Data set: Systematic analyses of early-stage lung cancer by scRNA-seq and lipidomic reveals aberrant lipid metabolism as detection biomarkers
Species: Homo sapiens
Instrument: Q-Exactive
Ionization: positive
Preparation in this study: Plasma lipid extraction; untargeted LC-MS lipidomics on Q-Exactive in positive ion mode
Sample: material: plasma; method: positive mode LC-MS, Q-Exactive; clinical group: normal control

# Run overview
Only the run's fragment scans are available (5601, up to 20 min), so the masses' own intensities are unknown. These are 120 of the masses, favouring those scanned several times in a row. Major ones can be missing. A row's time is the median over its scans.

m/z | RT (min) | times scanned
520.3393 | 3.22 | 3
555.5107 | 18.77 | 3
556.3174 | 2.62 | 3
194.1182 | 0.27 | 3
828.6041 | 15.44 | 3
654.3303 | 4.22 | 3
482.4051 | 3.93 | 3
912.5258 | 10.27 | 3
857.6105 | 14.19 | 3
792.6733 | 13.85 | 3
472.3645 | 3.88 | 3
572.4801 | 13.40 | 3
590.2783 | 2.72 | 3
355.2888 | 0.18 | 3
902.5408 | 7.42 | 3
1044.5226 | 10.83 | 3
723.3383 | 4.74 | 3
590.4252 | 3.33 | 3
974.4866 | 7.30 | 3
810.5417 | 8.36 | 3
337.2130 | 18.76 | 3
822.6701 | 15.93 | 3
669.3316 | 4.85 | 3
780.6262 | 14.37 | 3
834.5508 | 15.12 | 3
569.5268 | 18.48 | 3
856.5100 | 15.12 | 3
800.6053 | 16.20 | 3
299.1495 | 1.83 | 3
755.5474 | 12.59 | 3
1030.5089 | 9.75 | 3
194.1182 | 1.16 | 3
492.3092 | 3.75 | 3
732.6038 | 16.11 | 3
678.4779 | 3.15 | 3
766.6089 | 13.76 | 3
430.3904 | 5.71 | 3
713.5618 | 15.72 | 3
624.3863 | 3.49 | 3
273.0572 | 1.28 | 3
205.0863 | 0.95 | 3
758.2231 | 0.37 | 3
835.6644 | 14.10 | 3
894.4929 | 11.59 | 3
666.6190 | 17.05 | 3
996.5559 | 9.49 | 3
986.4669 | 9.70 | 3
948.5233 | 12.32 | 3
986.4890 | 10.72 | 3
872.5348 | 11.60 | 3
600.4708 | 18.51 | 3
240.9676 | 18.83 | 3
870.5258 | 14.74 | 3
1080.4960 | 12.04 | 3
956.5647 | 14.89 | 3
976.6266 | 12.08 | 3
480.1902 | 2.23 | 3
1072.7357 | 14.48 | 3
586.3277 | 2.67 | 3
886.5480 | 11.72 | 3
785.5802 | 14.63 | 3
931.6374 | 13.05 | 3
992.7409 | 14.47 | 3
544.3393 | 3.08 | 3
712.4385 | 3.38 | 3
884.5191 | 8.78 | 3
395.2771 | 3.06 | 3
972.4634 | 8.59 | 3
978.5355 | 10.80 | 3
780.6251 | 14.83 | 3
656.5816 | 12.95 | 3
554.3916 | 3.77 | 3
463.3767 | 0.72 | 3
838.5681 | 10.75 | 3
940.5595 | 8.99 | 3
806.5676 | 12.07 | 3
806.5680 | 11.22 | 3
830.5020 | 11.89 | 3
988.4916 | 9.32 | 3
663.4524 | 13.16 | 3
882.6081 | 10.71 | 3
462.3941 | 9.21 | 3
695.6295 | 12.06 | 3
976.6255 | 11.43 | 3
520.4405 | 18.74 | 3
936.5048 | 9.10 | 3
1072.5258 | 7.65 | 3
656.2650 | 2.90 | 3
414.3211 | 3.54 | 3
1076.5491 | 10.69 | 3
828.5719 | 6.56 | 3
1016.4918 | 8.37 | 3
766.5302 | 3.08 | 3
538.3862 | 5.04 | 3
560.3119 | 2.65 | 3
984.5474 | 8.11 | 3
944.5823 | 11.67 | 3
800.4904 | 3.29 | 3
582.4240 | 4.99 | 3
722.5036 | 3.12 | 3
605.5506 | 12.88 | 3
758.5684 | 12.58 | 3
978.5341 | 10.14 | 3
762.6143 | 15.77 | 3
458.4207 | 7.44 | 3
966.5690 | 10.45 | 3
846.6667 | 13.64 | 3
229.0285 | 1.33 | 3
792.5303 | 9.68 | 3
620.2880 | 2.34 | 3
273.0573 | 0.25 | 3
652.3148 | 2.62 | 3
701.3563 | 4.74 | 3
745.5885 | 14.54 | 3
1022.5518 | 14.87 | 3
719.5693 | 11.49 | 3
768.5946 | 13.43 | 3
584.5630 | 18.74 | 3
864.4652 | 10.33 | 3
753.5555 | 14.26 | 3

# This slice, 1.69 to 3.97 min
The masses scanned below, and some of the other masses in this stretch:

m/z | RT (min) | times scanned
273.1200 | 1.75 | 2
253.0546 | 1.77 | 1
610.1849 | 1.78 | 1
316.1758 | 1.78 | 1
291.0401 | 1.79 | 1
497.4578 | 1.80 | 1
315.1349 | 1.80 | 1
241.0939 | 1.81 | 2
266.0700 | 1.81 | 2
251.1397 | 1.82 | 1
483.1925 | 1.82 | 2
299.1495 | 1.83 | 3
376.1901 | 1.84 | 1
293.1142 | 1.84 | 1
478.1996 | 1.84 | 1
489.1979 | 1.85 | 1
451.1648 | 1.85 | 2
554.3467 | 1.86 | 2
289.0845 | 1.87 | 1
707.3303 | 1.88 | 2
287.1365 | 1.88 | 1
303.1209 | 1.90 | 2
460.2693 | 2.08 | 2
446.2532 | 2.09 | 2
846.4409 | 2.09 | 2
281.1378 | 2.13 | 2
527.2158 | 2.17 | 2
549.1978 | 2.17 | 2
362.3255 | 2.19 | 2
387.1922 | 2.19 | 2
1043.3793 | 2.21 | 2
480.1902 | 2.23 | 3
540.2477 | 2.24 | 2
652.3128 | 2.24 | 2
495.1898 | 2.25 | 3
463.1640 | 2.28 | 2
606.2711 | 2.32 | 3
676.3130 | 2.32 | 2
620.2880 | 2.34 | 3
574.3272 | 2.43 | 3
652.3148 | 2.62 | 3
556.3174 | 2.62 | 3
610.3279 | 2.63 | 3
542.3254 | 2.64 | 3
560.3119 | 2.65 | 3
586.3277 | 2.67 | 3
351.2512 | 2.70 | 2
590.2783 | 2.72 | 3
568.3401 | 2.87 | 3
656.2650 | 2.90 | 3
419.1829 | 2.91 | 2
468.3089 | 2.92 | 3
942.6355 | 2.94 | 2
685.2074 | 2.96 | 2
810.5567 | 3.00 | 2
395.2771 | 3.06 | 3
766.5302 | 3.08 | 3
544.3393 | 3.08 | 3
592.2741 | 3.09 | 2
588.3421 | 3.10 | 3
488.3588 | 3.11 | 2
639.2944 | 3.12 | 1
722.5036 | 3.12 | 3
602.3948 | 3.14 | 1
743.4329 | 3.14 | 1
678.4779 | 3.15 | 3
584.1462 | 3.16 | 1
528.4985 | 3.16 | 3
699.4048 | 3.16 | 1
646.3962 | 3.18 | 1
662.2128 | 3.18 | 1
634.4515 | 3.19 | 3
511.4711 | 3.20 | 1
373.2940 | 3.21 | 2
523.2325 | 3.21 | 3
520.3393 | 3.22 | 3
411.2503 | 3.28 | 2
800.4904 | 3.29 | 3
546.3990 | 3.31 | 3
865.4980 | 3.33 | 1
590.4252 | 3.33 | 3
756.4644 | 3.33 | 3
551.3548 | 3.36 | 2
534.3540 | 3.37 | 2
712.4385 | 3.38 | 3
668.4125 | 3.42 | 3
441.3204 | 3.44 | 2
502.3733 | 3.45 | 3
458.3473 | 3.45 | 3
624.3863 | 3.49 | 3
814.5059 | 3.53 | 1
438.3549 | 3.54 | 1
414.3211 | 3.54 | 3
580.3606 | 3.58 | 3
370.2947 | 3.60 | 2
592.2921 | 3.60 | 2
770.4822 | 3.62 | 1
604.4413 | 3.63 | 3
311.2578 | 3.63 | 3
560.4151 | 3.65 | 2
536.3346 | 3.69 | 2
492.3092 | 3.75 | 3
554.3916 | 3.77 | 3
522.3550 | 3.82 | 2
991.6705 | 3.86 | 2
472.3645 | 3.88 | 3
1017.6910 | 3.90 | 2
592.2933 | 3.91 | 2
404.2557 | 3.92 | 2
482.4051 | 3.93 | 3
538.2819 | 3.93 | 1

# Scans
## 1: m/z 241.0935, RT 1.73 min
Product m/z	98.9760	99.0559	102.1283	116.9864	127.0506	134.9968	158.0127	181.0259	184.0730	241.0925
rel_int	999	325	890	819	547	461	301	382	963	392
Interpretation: Fragments with one fitting formula: 102.1283 C6H16N+, 99.0559 C4H7N2O+.

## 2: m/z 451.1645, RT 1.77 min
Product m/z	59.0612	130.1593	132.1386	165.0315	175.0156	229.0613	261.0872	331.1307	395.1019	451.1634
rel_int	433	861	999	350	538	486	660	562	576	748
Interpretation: Losses from the precursor: C4H8 to 395.1019. Fragments with one fitting formula: 132.1386 C7H18NO+, 130.1593 C8H20N+, 59.0612 C2H7N2+. Candidate ion formulas, none certain: C21H28N2O7P+, score 0.18.

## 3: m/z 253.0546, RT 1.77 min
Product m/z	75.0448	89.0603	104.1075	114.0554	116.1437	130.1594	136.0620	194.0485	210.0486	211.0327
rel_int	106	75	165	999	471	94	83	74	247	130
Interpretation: Likely formula C7H10N4O5 ([M+Na]+, ion C7H10N4NaO5+). This ion alone may not settle the call. Confidence 0.72.
Peaks:
211.0327 = C6H8N2NaO5+ (loss of CH2N2)
210.0486 = C6H9N3NaO4+ (loss of HNCO)
136.0620 = C4H10NO4+ (loss of C3N3NaO)
114.0554 = C5H8NO2+ (loss of C2H2N3NaO3)
89.0603 = C4H9O2+ (loss of C3HN4NaO3)
75.0448 = C3H7O2+ (loss of C4H3N4NaO3)

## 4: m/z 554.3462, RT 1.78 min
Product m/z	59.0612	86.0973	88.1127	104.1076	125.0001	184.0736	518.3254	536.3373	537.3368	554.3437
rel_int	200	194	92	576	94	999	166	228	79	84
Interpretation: Tentatively the lipid PC 18:0;O (C26H52NO9P, [M+H]+). Confidence 0.53.
Peaks:
554.3437 = C26H53NO9P+ (precursor)
536.3373 = C26H51NO8P+ (loss of H2O)
518.3254 = C26H49NO7P+ (loss of 2 H2O)
125.0001 = C2H6O4P+
104.1076 = C5H14NO+
88.1127 = C5H14N+
86.0973 = C5H12N+

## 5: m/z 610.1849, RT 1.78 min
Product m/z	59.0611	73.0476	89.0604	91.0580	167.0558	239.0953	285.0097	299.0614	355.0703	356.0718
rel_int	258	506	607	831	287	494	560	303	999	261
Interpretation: Reads as siloxane background ion. Confidence 0.95.

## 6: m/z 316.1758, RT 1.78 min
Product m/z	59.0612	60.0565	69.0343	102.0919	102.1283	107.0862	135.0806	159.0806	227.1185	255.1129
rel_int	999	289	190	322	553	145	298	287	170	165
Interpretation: Tentative composition C15H26NO6+. A better scan would help confirm this. Confidence 0.87.
Peaks:
255.1129 = C12H17NO5+•
159.0806 = C11H11O+
135.0806 = C9H11O+ (loss of C6H15NO5)
107.0862 = C8H11+
69.0343 = C4H5O+

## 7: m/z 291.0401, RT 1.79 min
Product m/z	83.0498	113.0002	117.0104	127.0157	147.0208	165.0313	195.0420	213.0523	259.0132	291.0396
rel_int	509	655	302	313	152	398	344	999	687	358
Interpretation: Candidate ion formulas, none certain: C7H17O8P2+, score 0.46.

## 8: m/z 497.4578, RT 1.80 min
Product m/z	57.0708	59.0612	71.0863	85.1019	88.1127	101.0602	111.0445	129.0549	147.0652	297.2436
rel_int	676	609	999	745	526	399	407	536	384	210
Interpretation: Ion formula C31H61O4+; adduct and structure open. A better scan would help confirm this. Confidence 0.93.
Peaks:
297.2436 = C18H33O3+
147.0652 = C6H11O4+
129.0549 = C6H9O3+
111.0445 = C6H7O2+
101.0602 = C5H9O2+
85.1019 = C6H13+
71.0863 = C5H11+
57.0708 = C4H9+

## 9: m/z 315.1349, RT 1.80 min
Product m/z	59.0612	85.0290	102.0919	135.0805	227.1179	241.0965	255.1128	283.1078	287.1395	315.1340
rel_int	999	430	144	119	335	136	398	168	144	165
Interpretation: Likely formula C17H18N2O4 ([M+H]+, ion C17H19N2O4+). Confidence 0.79.
Peaks:
315.1340 = C17H19N2O4+ (precursor)
287.1395 = C16H19N2O3+ (loss of CO)
283.1078 = C16H15N2O3+ (loss of CH4O)
255.1128 = C15H15N2O2+ (loss of C2H4O2)
241.0965 = C14H13N2O2+ (loss of C3H6O2)
227.1179 = C14H15N2O+ (loss of C3H4O3)
135.0805 = C9H11O+ (loss of C8H8N2O3)
102.0919 = C5H12NO+
85.0290 = C4H5O2+
59.0612 = C2H7N2+

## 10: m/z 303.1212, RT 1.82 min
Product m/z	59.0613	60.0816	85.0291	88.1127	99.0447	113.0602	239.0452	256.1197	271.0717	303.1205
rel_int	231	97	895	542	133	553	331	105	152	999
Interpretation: Tentative composition C15H20NaO5+. This ion alone may not settle the call. Confidence 0.78.
Peaks:
303.1205 = C15H20NaO5+ (precursor)
113.0602 = C6H9O2+ (loss of C9H11NaO3)
99.0447 = C5H7O2+
85.0291 = C4H5O2+

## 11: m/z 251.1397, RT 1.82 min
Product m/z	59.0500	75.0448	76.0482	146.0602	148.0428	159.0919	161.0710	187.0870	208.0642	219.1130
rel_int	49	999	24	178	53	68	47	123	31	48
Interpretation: Tentative composition C13H19N2O3+. Confidence 0.74.
Peaks:
219.1130 = C12H15N2O2+ (loss of CH4O)
187.0870 = C11H11N2O+
161.0710 = C9H9N2O+ (loss of C4H10O2)
159.0919 = C10H11N2+ (loss of C3H8O3)
146.0602 = C9H8NO+ (loss of C4H11NO2)
75.0448 = C3H7O2+ (loss of C10H12N2O)
59.0500 = C3H7O+ (loss of C10H12N2O2)

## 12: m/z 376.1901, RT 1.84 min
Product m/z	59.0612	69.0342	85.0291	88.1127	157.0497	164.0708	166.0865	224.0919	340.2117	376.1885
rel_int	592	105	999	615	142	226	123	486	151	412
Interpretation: Fragments with one fitting formula: 88.1127 C5H14N+, 85.0291 C4H5O2+, 59.0612 C2H7N2+. Candidate ion formulas, none certain: C16H30N3O5S+, score 0.14.

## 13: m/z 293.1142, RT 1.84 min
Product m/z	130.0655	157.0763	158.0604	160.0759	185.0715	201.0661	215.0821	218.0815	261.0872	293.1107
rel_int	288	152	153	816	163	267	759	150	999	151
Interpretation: Likely calcium adduct ion: CaC11H22N2O3Na+. Confidence 0.67.

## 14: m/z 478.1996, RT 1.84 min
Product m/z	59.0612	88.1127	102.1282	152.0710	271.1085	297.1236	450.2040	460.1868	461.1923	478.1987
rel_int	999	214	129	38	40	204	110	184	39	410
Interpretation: Tentative composition C26H28N3O6+. A better scan would help confirm this. Confidence 0.56.
Peaks:
478.1987 = C26H28N3O6+ (precursor)
460.1868 = C26H26N3O5+ (loss of H2O)
450.2040 = C25H28N3O5+ (loss of CO)
297.1236 = C17H17N2O3+ (loss of C9H11NO3)
102.1282 = C6H16N+
88.1127 = C5H14N+
59.0612 = C2H7N2+

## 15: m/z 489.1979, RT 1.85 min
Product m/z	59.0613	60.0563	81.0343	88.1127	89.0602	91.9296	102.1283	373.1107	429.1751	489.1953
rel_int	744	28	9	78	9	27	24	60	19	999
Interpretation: Tentative composition C20H34NaO12+. This ion alone may not settle the call.

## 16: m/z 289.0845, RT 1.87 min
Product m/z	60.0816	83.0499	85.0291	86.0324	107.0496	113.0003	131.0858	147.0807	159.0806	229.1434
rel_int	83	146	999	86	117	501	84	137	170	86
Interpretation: Fragments with one fitting formula: 131.0858 C10H11+, 85.0291 C4H5O2+, 60.0816 C3H10N+.

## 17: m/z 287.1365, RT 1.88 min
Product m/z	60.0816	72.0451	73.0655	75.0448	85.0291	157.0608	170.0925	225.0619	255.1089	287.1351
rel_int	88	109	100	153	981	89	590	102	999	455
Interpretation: Fragments with one fitting formula: 85.0291 C4H5O2+, 75.0448 C3H7O2+, 72.0451 C3H6NO+, 60.0816 C3H10N+.

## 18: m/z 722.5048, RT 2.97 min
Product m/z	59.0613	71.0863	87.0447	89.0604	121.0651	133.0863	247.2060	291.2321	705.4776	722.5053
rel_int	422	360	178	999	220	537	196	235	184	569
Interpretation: [M+NH4]+ of C37H68O12; a weak lead is CCCCCCCCCc1ccc(OCCOCCOCCOCCOCCOCCOCCOCCOCCOCCOCCO)cc1 or something close to it. Confidence 0.53. Class: Phenol ethers.
Ranked candidates for C37H68O12 [M+NH4]+:
CCCCCCCCCc1ccc(OCCOCCOCCOCCOCCOCCOCCOCCOCCOCCOCCO)cc1 (35%)
CCCCCCC(C)(C)c1ccc(OCCOCCOCCOCCOCCOCCOCCOCCOCCOCCOCCO)cc1 (11%)
CCC(C)CCC(CC)c1ccc(OCCOCCOCCOCCOCCOCCOCCOCCOCCOCCOCCO)cc1 (7%)
other (47%)
Peaks:
722.5053 = C37H72NO12+ (precursor)
705.4776 = C37H69O12+ (loss of NH3)
291.2321 = C19H31O2+
247.2060 = C17H27O+
133.0863 = C6H13O3+
121.0651 = C8H9O+
89.0604 = C4H9O2+
87.0447 = C4H7O2+
71.0863 = C5H11+

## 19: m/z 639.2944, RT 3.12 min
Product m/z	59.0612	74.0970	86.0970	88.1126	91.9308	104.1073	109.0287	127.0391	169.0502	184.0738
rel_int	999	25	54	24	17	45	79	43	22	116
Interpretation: Fragments with one fitting formula: 86.0970 C5H12N+, 59.0612 C2H7N2+.

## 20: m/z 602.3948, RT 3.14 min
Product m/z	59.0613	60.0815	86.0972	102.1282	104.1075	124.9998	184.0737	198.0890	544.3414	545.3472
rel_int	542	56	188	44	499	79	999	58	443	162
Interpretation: Fragments with one fitting formula: 104.1075 C5H14NO+, 86.0972 C5H12N+, 60.0815 C3H10N+, 59.0613 C2H7N2+. Candidate ion formulas, none certain: C37H52N3O4+, score 0.10.

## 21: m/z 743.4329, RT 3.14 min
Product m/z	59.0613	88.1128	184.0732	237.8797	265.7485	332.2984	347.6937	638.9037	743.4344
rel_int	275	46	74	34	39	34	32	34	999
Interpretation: Appears at about the same time as scan 18, and together they fit one molecule, C37H68O12, as [M+NH4]+ there and [M+K]+ here. The ion is then C37H68KO12+.

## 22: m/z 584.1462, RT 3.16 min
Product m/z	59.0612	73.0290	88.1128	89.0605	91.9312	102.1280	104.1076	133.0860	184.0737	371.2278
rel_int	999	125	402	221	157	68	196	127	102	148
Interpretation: Fragments with one fitting formula: 104.1076 C5H14NO+, 102.1280 C6H16N+, 89.0605 C4H9O2+, 88.1128 C5H14N+, 73.0290 C3H5O2+, 59.0612 C2H7N2+. Candidate ion formulas, none certain: C22H26N5O14+, score 0.13.

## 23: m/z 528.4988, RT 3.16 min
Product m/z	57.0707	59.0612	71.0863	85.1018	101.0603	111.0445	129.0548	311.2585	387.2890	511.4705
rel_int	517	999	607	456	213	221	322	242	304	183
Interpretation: Likely formula C32H62O4 ([M+NH4]+, ion C32H66NO4+). Confidence 0.98.
Ranked candidates for C32H62O4 [M+NH4]+:
bis(11-methyldodecyl) hexanedioate, CC(C)CCCCCCCCCCOC(=O)CCCCC(=O)OCCCCCCCCCCC(C)C (8%)
ditridecyl hexanedioate, CCCCCCCCCCCCCOC(=O)CCCCC(=O)OCCCCCCCCCCCCC (5%)
other (87%)
Peaks:
511.4705 = C32H63O4+ (loss of NH3)
129.0548 = C6H9O3+
111.0445 = C6H7O2+
101.0603 = C5H9O2+
85.1018 = C6H13+
71.0863 = C5H11+
57.0707 = C4H9+

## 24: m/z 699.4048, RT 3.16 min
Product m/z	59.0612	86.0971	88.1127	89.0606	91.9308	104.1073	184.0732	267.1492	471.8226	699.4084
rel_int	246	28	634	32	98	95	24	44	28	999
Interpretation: Tentative composition C35H64KO11+. This ion alone may not settle the call.

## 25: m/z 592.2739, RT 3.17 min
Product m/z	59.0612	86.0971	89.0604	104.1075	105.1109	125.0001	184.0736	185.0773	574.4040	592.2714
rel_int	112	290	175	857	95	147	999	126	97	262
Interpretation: Fragments with one fitting formula: 104.1075 C5H14NO+, 89.0604 C4H9O2+, 86.0971 C5H12N+, 59.0612 C2H7N2+.

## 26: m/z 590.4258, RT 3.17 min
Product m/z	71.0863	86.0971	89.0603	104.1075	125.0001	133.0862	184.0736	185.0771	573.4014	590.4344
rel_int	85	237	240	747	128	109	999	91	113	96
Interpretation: Losses from the precursor: NH3 to 573.4014. Fragments with one fitting formula: 104.1075 C5H14NO+, 89.0603 C4H9O2+, 86.0971 C5H12N+, 71.0863 C5H11+.

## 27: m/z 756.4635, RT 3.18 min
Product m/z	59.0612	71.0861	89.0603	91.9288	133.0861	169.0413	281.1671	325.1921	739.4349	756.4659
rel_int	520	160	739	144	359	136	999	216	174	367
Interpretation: Fragments with one fitting formula: 89.0603 C4H9O2+, 71.0861 C5H11+, 59.0612 C2H7N2+.

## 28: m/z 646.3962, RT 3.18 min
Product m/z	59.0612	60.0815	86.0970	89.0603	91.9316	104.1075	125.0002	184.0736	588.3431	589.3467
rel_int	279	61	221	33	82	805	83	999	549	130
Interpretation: Fragments with one fitting formula: 104.1075 C5H14NO+, 86.0970 C5H12N+, 60.0815 C3H10N+, 59.0612 C2H7N2+.

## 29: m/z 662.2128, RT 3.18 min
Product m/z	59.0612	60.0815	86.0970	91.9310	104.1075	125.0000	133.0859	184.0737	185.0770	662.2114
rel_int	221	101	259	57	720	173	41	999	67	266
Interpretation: Fragments with one fitting formula: 104.1075 C5H14NO+, 86.0970 C5H12N+, 60.0815 C3H10N+, 59.0612 C2H7N2+.

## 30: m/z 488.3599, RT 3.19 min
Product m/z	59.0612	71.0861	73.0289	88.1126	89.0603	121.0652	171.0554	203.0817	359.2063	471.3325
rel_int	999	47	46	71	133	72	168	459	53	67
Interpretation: Ion formula C26H50NO7+; adduct and structure open. Much of the strong signal is not assigned to this ion.

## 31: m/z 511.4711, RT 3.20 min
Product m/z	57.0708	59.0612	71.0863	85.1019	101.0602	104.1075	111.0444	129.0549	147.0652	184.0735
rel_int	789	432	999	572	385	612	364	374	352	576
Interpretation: Fragments with one fitting formula: 104.1075 C5H14NO+, 85.1019 C6H13+, 71.0863 C5H11+, 59.0612 C2H7N2+, 57.0708 C4H9+.

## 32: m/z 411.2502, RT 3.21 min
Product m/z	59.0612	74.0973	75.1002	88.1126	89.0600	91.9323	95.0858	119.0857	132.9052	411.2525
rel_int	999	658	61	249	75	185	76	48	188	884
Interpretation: Tentative composition C21H40KO5+. This ion alone may not settle the call. Much of the strong signal is not assigned to this ion.

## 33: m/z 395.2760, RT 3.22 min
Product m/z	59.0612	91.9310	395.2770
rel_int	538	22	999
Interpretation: Tentative composition C21H40NaO5+. This ion alone may not settle the call.

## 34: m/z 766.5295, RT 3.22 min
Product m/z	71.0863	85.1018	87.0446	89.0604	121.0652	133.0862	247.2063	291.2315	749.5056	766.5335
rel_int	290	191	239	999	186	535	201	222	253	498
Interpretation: [M+NH4]+ of C39H72O13; a weak lead is CCCCCCCCCc1ccc(OCCOCCOCCOCCOCCOCCOCCOCCOCCOCCOCCOCCO)cc1 or something close to it. Confidence 0.53. Class: Phenol ethers.
Ranked candidates for C39H72O13 [M+NH4]+:
CCCCCCCCCc1ccc(OCCOCCOCCOCCOCCOCCOCCOCCOCCOCCOCCOCCO)cc1 (34%)
CCCCCCC(C)(C)c1ccc(OCCOCCOCCOCCOCCOCCOCCOCCOCCOCCOCCOCCO)cc1 (10%)
CCC(C)CCC(CC)c1ccc(OCCOCCOCCOCCOCCOCCOCCOCCOCCOCCOCCOCCO)cc1 (6%)
CCCCC(CCCC)c1ccc(OCCOCCOCCOCCOCCOCCOCCOCCOCCOCCOCCOCCO)cc1 (3%)
other (47%)
Peaks:
766.5335 = C39H76NO13+ (precursor)
749.5056 = C39H73O13+ (loss of NH3)
291.2315 = C19H31O2+
247.2063 = C17H27O+
133.0862 = C6H13O3+
121.0652 = C8H9O+
89.0604 = C4H9O2+
87.0446 = C4H7O2+
85.1018 = C6H13+
71.0863 = C5H11+

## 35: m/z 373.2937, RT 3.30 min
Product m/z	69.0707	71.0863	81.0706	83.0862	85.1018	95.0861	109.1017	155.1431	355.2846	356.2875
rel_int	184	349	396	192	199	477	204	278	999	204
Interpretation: Lipid MG 18:1;O (C21H40O5, [M+H]+); chains and positions are not fixed. Confidence 0.91.
Peaks:
355.2846 = C21H39O4+ (loss of H2O)
155.1431 = C10H19O+
109.1017 = C8H13+
95.0861 = C7H11+
85.1018 = C6H13+
83.0862 = C6H11+
81.0706 = C6H9+
71.0863 = C5H11+
69.0707 = C5H9+

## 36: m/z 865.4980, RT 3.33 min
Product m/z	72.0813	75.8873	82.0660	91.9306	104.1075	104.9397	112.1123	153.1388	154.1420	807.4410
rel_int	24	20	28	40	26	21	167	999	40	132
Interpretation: Fragments with one fitting formula: 153.1388 C9H17N2+, 112.1123 C7H14N+.

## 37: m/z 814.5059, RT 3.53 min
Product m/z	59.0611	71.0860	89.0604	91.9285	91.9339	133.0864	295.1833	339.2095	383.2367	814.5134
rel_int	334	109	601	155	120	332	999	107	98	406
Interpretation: Fragments with one fitting formula: 89.0604 C4H9O2+, 71.0860 C5H11+, 59.0611 C2H7N2+.

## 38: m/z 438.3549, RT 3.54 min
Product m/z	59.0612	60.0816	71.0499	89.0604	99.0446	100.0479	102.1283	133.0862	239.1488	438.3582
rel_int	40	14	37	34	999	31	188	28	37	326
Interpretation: [M]+ of C26H48NO4; a weak lead is CCCCCC=CCC=CCCCCCCCC(=O)OC(CC[N+](C)(C)C)CC(=O)O or something close to it. Confidence 0.54.
Peaks:
438.3582 = C26H48NO4+ (precursor)
102.1283 = C6H16N+
99.0446 = C5H7O2+

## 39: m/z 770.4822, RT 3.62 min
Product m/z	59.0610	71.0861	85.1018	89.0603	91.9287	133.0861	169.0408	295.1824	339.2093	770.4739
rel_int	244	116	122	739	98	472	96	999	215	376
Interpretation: Fragments with one fitting formula: 89.0603 C4H9O2+, 85.1018 C6H13+, 71.0861 C5H11+, 59.0610 C2H7N2+.

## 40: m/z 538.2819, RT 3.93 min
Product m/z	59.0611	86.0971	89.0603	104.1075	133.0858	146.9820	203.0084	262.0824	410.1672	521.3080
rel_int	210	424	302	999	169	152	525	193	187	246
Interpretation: Fragments with one fitting formula: 104.1075 C5H14NO+, 89.0603 C4H9O2+, 86.0971 C5H12N+, 59.0611 C2H7N2+.

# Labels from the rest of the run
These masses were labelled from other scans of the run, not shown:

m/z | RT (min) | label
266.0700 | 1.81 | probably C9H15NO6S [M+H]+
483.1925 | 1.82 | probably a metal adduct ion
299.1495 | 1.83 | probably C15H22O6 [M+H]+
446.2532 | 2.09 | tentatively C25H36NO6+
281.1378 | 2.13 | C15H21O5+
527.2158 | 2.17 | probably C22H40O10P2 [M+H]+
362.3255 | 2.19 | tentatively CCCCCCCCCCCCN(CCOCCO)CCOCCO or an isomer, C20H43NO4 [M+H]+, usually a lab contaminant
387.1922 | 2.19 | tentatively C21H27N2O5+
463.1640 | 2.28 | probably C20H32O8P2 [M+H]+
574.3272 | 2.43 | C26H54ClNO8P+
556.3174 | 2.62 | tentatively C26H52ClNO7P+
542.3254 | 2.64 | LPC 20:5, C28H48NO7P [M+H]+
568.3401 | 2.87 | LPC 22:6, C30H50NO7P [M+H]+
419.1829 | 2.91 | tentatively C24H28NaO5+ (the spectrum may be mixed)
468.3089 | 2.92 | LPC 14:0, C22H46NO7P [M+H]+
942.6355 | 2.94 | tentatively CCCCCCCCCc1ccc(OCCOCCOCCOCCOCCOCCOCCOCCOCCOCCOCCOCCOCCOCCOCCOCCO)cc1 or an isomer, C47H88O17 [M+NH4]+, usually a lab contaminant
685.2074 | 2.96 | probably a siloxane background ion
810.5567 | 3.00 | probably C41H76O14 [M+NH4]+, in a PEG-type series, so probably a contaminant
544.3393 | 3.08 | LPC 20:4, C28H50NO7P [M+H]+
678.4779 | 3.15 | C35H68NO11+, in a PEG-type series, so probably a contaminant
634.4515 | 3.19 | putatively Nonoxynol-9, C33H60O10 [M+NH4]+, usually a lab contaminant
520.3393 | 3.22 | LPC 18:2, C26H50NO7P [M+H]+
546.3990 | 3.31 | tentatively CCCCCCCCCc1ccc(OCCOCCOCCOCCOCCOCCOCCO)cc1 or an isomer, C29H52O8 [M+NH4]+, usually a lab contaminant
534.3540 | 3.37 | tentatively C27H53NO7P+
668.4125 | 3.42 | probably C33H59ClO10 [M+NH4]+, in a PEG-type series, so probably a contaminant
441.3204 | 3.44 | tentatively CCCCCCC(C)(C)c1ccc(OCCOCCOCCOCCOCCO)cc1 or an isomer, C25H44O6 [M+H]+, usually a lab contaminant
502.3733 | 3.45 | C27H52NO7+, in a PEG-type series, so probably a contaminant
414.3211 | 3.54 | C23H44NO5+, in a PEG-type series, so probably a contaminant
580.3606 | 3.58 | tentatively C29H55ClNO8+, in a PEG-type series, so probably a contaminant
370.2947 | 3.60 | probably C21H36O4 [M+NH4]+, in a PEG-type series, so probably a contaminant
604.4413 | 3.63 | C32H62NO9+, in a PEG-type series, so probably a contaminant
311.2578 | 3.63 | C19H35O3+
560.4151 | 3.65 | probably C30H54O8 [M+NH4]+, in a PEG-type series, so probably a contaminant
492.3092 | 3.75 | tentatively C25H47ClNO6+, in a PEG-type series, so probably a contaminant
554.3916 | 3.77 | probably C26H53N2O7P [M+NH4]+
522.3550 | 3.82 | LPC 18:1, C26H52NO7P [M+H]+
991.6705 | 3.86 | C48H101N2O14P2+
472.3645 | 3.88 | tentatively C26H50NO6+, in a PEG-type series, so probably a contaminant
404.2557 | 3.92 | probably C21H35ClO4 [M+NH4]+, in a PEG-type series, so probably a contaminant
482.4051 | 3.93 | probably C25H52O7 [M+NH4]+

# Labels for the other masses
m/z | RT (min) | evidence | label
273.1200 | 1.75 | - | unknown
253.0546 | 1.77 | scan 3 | probably C7H10N4O5 [M+Na]+
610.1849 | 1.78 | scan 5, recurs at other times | probably a siloxane background ion (perhaps background, or a peak's tail)
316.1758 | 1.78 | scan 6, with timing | probably [M+NH4]+ of the molecule that gives 299.1495 (C15H22O6)
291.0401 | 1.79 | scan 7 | unknown
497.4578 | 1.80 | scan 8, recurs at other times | probably C31H61O4+ (perhaps background, or a peak's tail)
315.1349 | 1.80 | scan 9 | probably C17H18N2O4 [M+H]+
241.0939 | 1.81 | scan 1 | unknown
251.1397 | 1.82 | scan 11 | tentatively C13H19N2O3+
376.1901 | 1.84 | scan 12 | unknown
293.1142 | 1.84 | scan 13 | probably a calcium adduct ion
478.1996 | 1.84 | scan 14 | tentatively C26H28N3O6+
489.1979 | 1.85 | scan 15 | tentatively C20H34NaO12+
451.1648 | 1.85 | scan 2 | unknown
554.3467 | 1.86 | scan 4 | tentatively PC 18:0;O, C26H52NO9P [M+H]+
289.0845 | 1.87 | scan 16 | unknown
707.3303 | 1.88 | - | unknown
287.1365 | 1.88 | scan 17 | unknown
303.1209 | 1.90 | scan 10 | tentatively C15H20NaO5+
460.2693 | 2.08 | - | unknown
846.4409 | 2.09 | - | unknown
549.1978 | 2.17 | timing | probably [M+Na]+ of the molecule that gives 527.2158 (C22H40O10P2)
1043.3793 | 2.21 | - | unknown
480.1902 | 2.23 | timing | probably [M+NH4]+ of the molecule that gives 463.1640 (C20H32O8P2)
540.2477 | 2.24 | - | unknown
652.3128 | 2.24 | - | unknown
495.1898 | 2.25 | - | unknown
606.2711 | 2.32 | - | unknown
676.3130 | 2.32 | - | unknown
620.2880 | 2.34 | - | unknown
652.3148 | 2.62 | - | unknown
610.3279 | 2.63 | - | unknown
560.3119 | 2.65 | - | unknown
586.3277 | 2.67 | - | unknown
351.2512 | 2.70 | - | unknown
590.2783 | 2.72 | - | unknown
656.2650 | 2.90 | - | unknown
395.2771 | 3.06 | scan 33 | tentatively C21H40NaO5+
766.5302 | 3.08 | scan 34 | tentatively CCCCCCCCCc1ccc(OCCOCCOCCOCCOCCOCCOCCOCCOCCOCCOCCOCCO)cc1 or an isomer, C39H72O13 [M+NH4]+, usually a lab contaminant
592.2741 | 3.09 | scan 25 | unknown
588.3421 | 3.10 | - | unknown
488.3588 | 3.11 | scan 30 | probably C26H50NO7+ (the spectrum may be mixed)
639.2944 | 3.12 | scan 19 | unknown
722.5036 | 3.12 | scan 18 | tentatively CCCCCCCCCc1ccc(OCCOCCOCCOCCOCCOCCOCCOCCOCCOCCOCCO)cc1 or an isomer, C37H68O12 [M+NH4]+, usually a lab contaminant
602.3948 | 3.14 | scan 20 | unknown
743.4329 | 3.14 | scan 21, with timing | probably [M+K]+ of the molecule that gives 722.5036 (C37H68O12), usually a lab contaminant
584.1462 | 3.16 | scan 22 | unknown
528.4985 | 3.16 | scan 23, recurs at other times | probably C32H62O4 [M+NH4]+ (perhaps background, or a peak's tail)
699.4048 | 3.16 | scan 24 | tentatively C35H64KO11+
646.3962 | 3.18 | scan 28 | unknown
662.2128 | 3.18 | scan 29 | unknown
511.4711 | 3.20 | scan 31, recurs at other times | unknown (perhaps background, or a peak's tail)
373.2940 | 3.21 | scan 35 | MG 18:1;O, C21H40O5 [M+H]+
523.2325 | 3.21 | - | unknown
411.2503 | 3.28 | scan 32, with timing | probably [M+K]+ of the molecule that gives 373.2940 (MG 18:1;O)
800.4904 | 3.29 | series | likely a PEG-type polymer or detergent, in a series with steps of C2H4O
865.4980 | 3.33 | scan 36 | unknown
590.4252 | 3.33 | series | likely a PEG-type polymer or detergent, in a series with steps of C2H4O
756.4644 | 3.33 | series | likely a PEG-type polymer or detergent, in a series with steps of C2H4O
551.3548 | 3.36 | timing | probably [M+Na]+ of the molecule that gives 546.3990 (tentatively CCCCCCCCCc1ccc(OCCOCCOCCOCCOCCOCCOCCO)cc1 or an isomer), usually a lab contaminant
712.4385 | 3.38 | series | likely a PEG-type polymer or detergent, in a series with steps of C2H4O
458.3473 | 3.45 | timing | probably [M+NH4]+ of the molecule that gives 441.3204 (tentatively CCCCCCC(C)(C)c1ccc(OCCOCCOCCOCCOCCO)cc1 or an isomer), usually a lab contaminant
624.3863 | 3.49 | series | likely a PEG-type polymer or detergent, in a series with steps of C2H4O
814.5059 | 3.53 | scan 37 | unknown
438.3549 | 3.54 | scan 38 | tentatively CCCCCC=CCC=CCCCCCCCC(=O)OC(CC[N+](C)(C)C)CC(=O)O or an isomer, C26H48NO4 [M]+
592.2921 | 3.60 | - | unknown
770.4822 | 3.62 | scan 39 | unknown
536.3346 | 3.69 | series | likely a PEG-type polymer or detergent, in a series with steps of C2H4O
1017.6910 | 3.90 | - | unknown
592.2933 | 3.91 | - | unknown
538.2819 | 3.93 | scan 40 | unknown

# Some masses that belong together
- At 1.83 min, 2 masses probably come from one molecule, C15H22O6: 299.1495 [M+H]+ and 316.1758 [M+NH4]+.
- At 2.17 min, 2 masses probably come from one molecule, C22H40O10P2: 527.2158 [M+H]+ and 549.1978 [M+Na]+.
- At 2.28 min, 2 masses probably come from one molecule, C20H32O8P2: 463.1640 [M+H]+ and 480.1902 [M+NH4]+.
- At 3.12 min, 2 masses probably come from one molecule, tentatively CCCCCCCCCc1ccc(OCCOCCOCCOCCOCCOCCOCCOCCOCCOCCOCCO)cc1 or an isomer (C37H68O12), usually a lab contaminant: 722.5036 [M+NH4]+ and 743.4329 [M+K]+.
- At 3.21 min, 2 masses probably come from one molecule, MG 18:1;O (C21H40O5): 373.2940 [M+H]+ and 411.2503 [M+K]+.
- At 3.31 min, 2 masses probably come from one molecule, tentatively CCCCCCCCCc1ccc(OCCOCCOCCOCCOCCOCCOCCO)cc1 or an isomer (C29H52O8), usually a lab contaminant: 546.3990 [M+NH4]+ and 551.3548 [M+Na]+.
- At 3.44 min, 2 masses probably come from one molecule, tentatively CCCCCCC(C)(C)c1ccc(OCCOCCOCCOCCOCCO)cc1 or an isomer (C25H44O6), usually a lab contaminant: 441.3204 [M+H]+ and 458.3473 [M+NH4]+.